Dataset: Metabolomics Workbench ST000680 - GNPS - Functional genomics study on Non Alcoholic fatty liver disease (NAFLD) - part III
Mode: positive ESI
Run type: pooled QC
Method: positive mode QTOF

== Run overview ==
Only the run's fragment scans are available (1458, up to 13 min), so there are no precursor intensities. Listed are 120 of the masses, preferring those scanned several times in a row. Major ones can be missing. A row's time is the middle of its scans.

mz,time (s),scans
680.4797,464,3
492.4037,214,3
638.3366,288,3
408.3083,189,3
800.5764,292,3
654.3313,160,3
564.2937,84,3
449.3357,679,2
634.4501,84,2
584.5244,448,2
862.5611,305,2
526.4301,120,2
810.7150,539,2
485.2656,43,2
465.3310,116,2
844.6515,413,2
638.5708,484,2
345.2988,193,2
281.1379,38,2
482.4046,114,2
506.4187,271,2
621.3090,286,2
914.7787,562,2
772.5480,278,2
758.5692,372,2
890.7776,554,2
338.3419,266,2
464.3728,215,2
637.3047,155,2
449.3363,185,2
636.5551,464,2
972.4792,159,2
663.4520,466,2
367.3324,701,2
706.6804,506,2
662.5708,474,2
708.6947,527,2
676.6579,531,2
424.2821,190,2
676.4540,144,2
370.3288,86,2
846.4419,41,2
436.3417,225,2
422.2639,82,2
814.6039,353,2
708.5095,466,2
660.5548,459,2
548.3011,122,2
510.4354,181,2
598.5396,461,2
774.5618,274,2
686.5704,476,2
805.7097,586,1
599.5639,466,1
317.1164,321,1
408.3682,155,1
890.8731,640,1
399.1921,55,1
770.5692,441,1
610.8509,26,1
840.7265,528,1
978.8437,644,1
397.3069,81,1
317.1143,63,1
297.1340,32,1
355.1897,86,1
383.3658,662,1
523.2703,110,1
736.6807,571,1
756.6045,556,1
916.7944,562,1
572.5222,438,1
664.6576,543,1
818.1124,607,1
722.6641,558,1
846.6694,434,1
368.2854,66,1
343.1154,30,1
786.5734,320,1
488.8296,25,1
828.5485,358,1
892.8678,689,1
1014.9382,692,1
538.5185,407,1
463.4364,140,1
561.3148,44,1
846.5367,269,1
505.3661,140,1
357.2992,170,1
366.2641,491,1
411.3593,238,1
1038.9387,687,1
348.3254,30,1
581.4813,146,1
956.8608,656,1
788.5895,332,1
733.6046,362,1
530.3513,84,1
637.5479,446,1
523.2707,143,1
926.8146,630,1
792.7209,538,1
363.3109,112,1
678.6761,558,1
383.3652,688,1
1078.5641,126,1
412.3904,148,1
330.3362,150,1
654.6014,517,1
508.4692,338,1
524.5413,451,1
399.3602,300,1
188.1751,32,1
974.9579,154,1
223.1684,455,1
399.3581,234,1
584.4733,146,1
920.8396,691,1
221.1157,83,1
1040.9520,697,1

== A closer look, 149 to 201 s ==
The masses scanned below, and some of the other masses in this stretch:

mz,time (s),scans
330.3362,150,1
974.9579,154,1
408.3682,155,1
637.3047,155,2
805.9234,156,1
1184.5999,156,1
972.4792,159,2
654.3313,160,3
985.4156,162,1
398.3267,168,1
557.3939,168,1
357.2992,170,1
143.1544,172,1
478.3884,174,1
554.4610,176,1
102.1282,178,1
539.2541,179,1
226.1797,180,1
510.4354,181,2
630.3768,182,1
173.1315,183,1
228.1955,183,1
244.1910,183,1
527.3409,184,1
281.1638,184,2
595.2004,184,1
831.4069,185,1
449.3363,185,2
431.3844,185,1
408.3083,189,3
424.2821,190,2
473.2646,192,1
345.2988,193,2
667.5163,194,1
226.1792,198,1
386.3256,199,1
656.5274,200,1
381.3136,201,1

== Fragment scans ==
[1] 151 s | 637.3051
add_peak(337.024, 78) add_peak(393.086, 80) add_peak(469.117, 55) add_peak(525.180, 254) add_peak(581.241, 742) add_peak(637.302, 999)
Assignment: Best ion formula, uncertain: C33H51O8P2+. Another ion of the same compound would help confirm this. Estimated probability 0.76.
Peaks:
- 337.024 C11H15O8P2+
- 393.086 C15H23O8P2+
- 469.117 C21H27O8P2+
- 525.180 C25H35O8P2+
- 581.241 C29H43O8P2+ loss of C4H8
- 637.302 C33H51O8P2+ precursor

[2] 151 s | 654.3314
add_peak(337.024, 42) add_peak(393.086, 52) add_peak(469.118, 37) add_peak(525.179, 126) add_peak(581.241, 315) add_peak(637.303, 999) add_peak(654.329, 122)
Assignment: [M+NH4]+ of C33H50O8P2; best candidate, uncertain: CC(C)(C)c1ccc(OP2(=O)OCC3(CO2)COP(=O)(Oc2ccc(C(C)(C)C)cc2C(C)(C)C)OC3)c(C(C)(C)C)c1. Estimated probability 0.63.
Peaks:
- 337.024 C11H15O8P2+
- 393.086 C15H23O8P2+
- 525.179 C25H35O8P2+
- 581.241 C29H43O8P2+ loss of C4H11N
- 637.303 C33H51O8P2+ loss of NH3
- 654.329 C33H54NO8P2+ precursor
Structure candidates for C33H50O8P2 [M+NH4]+, most likely first:
- CC(C)(C)c1ccc(OP2(=O)OCC3(CO2)COP(=O)(Oc2ccc(C(C)(C)C)cc2C(C)(C)C)OC3)c(C(C)(C)C)c1, p=63%
- not listed, p=37%

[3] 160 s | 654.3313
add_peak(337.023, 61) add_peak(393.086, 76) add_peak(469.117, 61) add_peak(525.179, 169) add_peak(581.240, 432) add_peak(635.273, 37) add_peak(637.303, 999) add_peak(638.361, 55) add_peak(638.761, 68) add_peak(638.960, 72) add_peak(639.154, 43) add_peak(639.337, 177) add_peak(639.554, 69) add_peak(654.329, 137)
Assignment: [M+NH4]+ of C33H50O8P2; best candidate, uncertain: CC(C)(C)c1ccc(OP2(=O)OCC3(CO2)COP(=O)(Oc2ccc(C(C)(C)C)cc2C(C)(C)C)OC3)c(C(C)(C)C)c1. Estimated probability 0.63.
Peaks:
- 337.023 C11H15O8P2+
- 393.086 C15H23O8P2+
- 469.117 C21H27O8P2+
- 525.179 C25H35O8P2+
- 581.240 C29H43O8P2+ loss of C4H11N
- 637.303 C33H51O8P2+ loss of NH3
- 654.329 C33H54NO8P2+ precursor
Structure candidates for C33H50O8P2 [M+NH4]+, most likely first:
- CC(C)(C)c1ccc(OP2(=O)OCC3(CO2)COP(=O)(Oc2ccc(C(C)(C)C)cc2C(C)(C)C)OC3)c(C(C)(C)C)c1, p=63%
- not listed, p=37%

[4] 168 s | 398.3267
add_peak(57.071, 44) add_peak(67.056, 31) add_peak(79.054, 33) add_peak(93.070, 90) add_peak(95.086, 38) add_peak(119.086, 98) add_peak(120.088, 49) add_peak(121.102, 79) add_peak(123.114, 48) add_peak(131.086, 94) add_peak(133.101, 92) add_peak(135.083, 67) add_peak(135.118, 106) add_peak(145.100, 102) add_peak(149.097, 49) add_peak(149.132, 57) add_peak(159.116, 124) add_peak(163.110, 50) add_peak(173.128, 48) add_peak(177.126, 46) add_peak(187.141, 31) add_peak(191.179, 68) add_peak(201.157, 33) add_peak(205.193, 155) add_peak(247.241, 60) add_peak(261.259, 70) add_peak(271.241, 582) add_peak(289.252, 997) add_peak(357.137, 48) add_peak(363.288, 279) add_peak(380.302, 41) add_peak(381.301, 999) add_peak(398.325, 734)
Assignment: C23H44NO4+; most likely C23H40O4 as [M+NH4]+. No structure assigned. Estimated probability 0.99. Likely class: Glycerolipids.
Peaks:
- 93.070 C7H9+
- 119.086 C9H11+
- 121.102 C9H13+
- 131.086 C10H11+
- 133.101 C10H13+
- 135.118 C10H15+
- 149.132 C11H17+
- 159.116 C12H15+
- 177.126 C12H17O+
- 191.179 C14H23+
- 247.241 C18H31+
- 261.259 C19H33+
- 271.241 C20H31+
- 289.252 C20H33O+
- 363.288 C23H39O3+ loss of H2O + NH3
- 381.301 C23H41O4+ loss of NH3
- 398.325 C23H44NO4+ precursor

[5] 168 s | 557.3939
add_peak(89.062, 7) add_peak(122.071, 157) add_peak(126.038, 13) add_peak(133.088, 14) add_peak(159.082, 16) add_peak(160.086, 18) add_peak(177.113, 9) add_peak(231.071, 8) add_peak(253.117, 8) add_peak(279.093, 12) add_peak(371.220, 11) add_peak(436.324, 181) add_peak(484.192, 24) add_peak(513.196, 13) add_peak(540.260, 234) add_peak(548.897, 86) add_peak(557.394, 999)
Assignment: Fragments with one fitting formula: 160.086 C9H10N3+, 122.071 C6H8N3+.

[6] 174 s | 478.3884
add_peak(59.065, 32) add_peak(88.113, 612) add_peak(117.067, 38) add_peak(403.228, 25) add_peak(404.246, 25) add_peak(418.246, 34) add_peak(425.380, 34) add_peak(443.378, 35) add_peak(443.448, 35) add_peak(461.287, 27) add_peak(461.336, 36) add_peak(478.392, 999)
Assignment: Best ion formula, uncertain: C29H52NO4+. A better scan would help confirm this. Estimated probability 0.75.
Peaks:
- 88.113 C5H14N+
- 478.392 C29H52NO4+ precursor

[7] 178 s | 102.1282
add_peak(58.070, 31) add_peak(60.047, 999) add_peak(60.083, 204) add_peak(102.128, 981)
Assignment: Best ion formula, uncertain: C6H16N+.

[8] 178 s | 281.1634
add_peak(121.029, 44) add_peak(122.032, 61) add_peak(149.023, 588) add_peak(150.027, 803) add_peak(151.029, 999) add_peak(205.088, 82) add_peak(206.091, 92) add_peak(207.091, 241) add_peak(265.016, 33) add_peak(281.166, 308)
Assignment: Best ion formula, uncertain: C16H23O4+. The selected precursor is its M+2 isotope peak.

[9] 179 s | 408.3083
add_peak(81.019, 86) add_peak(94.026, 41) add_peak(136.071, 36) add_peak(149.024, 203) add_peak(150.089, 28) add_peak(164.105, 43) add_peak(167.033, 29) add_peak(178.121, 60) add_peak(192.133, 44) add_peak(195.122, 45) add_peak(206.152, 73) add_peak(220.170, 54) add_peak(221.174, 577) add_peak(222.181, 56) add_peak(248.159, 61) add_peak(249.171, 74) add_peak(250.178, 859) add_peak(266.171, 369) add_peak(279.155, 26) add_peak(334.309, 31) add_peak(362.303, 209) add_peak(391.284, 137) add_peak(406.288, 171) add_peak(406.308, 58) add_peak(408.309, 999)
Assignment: Neutral losses: NH3 to 391.284, CH2O2 to 362.303.

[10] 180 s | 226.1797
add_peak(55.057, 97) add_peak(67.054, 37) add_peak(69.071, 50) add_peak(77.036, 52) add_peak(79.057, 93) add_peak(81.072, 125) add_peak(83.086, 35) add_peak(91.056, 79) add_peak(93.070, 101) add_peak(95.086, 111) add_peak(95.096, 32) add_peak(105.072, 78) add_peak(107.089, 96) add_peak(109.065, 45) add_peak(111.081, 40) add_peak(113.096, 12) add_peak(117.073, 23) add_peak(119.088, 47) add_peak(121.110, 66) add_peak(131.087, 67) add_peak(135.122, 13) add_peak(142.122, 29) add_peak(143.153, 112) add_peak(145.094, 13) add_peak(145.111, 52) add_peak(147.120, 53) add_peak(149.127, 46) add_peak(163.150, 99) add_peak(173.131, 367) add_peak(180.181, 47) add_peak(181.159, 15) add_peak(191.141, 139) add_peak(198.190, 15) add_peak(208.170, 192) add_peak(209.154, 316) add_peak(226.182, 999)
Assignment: Neutral losses: NH3 to 209.154, H2O to 208.170. Fragments with one fitting formula: 111.081 C7H11O+, 109.065 C7H9O+, 95.086 C7H11+, 93.070 C7H9+, 83.086 C6H11+, 69.071 C5H9+, 67.054 C5H7+.

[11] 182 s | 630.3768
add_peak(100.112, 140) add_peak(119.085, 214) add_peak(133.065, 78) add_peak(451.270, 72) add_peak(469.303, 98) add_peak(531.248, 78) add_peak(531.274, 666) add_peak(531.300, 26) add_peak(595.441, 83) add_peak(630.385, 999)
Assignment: Fragments with one fitting formula: 119.085 C9H11+, 100.112 C6H14N+.

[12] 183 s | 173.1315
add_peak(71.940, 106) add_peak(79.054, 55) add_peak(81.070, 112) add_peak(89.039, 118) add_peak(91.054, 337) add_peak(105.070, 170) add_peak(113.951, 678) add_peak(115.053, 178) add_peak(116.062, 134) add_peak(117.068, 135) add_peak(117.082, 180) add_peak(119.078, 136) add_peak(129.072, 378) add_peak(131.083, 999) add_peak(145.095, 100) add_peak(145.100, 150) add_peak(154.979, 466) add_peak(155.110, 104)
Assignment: Neutral losses: C2H4 to 145.100, C5H8 to 105.070. Fragments with one fitting formula: 145.100 C11H13+, 105.070 C8H9+, 91.054 C7H7+, 89.039 C7H5+, 81.070 C6H9+, 79.054 C6H7+.

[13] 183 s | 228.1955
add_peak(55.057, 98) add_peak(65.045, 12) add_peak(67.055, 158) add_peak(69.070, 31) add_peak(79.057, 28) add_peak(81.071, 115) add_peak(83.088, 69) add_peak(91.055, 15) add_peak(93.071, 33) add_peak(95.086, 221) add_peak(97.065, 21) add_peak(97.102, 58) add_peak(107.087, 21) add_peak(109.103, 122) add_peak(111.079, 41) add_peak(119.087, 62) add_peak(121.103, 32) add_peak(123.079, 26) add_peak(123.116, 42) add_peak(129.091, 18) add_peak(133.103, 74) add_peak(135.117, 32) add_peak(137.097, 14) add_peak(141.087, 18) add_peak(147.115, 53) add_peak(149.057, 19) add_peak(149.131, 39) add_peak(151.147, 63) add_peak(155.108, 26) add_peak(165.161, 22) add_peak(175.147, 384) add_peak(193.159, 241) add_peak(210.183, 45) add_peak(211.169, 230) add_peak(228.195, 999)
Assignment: The ion is C13H26NO2+. A better scan would help confirm this. Estimated probability 0.98.
Peaks:
- 69.070 C5H9+
- 81.071 C6H9+
- 95.086 C7H11+
- 97.065 C6H9O+
- 123.116 C9H15+
- 129.091 C7H13O2+ loss of C6H13N
- 135.117 C10H15+
- 175.147 C13H19+ loss of 2 H2O + NH3
- 193.159 C13H21O+ loss of H2O + NH3
- 211.169 C13H23O2+ loss of NH3
- 228.195 C13H26NO2+ precursor

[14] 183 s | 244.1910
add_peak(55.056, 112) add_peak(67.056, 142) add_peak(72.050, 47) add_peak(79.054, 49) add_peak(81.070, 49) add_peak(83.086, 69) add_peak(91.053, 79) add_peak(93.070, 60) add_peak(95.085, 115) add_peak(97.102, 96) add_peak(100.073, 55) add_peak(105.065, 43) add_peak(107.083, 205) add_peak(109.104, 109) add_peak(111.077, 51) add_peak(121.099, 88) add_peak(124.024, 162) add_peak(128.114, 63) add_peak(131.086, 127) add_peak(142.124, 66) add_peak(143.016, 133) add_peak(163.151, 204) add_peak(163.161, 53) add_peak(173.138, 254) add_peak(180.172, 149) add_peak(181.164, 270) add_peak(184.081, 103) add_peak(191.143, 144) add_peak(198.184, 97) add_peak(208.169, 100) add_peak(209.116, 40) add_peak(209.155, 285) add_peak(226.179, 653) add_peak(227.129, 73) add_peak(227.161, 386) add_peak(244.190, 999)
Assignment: The ion is C13H26NO3+.

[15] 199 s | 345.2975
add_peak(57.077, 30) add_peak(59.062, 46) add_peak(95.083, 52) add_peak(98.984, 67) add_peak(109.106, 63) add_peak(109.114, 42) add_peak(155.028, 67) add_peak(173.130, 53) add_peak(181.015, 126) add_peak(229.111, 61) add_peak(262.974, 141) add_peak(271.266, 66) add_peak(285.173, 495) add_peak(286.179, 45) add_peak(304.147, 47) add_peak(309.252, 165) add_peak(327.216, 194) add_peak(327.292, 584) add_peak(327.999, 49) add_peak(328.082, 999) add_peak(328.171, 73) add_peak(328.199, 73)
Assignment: The ion is C20H41O4+.

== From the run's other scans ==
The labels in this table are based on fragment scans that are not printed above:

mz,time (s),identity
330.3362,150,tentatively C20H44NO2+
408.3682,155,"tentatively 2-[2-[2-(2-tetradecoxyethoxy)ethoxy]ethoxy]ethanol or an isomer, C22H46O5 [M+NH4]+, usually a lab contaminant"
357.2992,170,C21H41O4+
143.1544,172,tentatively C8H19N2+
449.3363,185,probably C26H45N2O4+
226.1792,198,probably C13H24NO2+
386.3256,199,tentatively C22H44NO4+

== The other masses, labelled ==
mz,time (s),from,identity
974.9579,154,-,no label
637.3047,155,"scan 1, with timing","probably [M+H]+ of the molecule that gives 654.3313 (C33H50O8P2), usually a lab contaminant"
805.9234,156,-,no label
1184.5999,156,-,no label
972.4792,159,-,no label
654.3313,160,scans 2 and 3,"tentatively CC(C)(C)c1ccc(OP2(=O)OCC3(CO2)COP(=O)(Oc2ccc(C(C)(C)C)cc2C(C)(C)C)OC3)c(C(C)(C)C)c1, C33H50O8P2 [M+NH4]+, usually a lab contaminant"
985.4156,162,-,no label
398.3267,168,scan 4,probably C23H40O4 [M+NH4]+
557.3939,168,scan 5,no label
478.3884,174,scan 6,tentatively C29H52NO4+
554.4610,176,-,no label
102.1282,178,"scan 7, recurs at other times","tentatively C6H16N+ (perhaps background, or a peak's tail)"
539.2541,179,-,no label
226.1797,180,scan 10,no label
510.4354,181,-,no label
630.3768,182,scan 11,no label
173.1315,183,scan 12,no label
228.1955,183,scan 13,probably C13H26NO2+
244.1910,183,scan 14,probably C13H26NO3+
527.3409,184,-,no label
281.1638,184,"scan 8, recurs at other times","perhaps an isotope peak of C16H23O4+ (perhaps background, or a peak's tail)"
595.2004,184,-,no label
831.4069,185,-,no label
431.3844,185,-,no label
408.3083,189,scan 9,no label
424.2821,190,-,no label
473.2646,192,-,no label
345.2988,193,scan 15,probably C20H41O4+
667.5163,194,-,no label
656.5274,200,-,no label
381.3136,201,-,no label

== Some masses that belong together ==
- At 160 s, 2 masses probably come from one molecule, tentatively CC(C)(C)c1ccc(OP2(=O)OCC3(CO2)COP(=O)(Oc2ccc(C(C)(C)C)cc2C(C)(C)C)OC3)c(C(C)(C)C)c1 (C33H50O8P2), usually a lab contaminant: 654.3313 [M+NH4]+ and 637.3047 [M+H]+.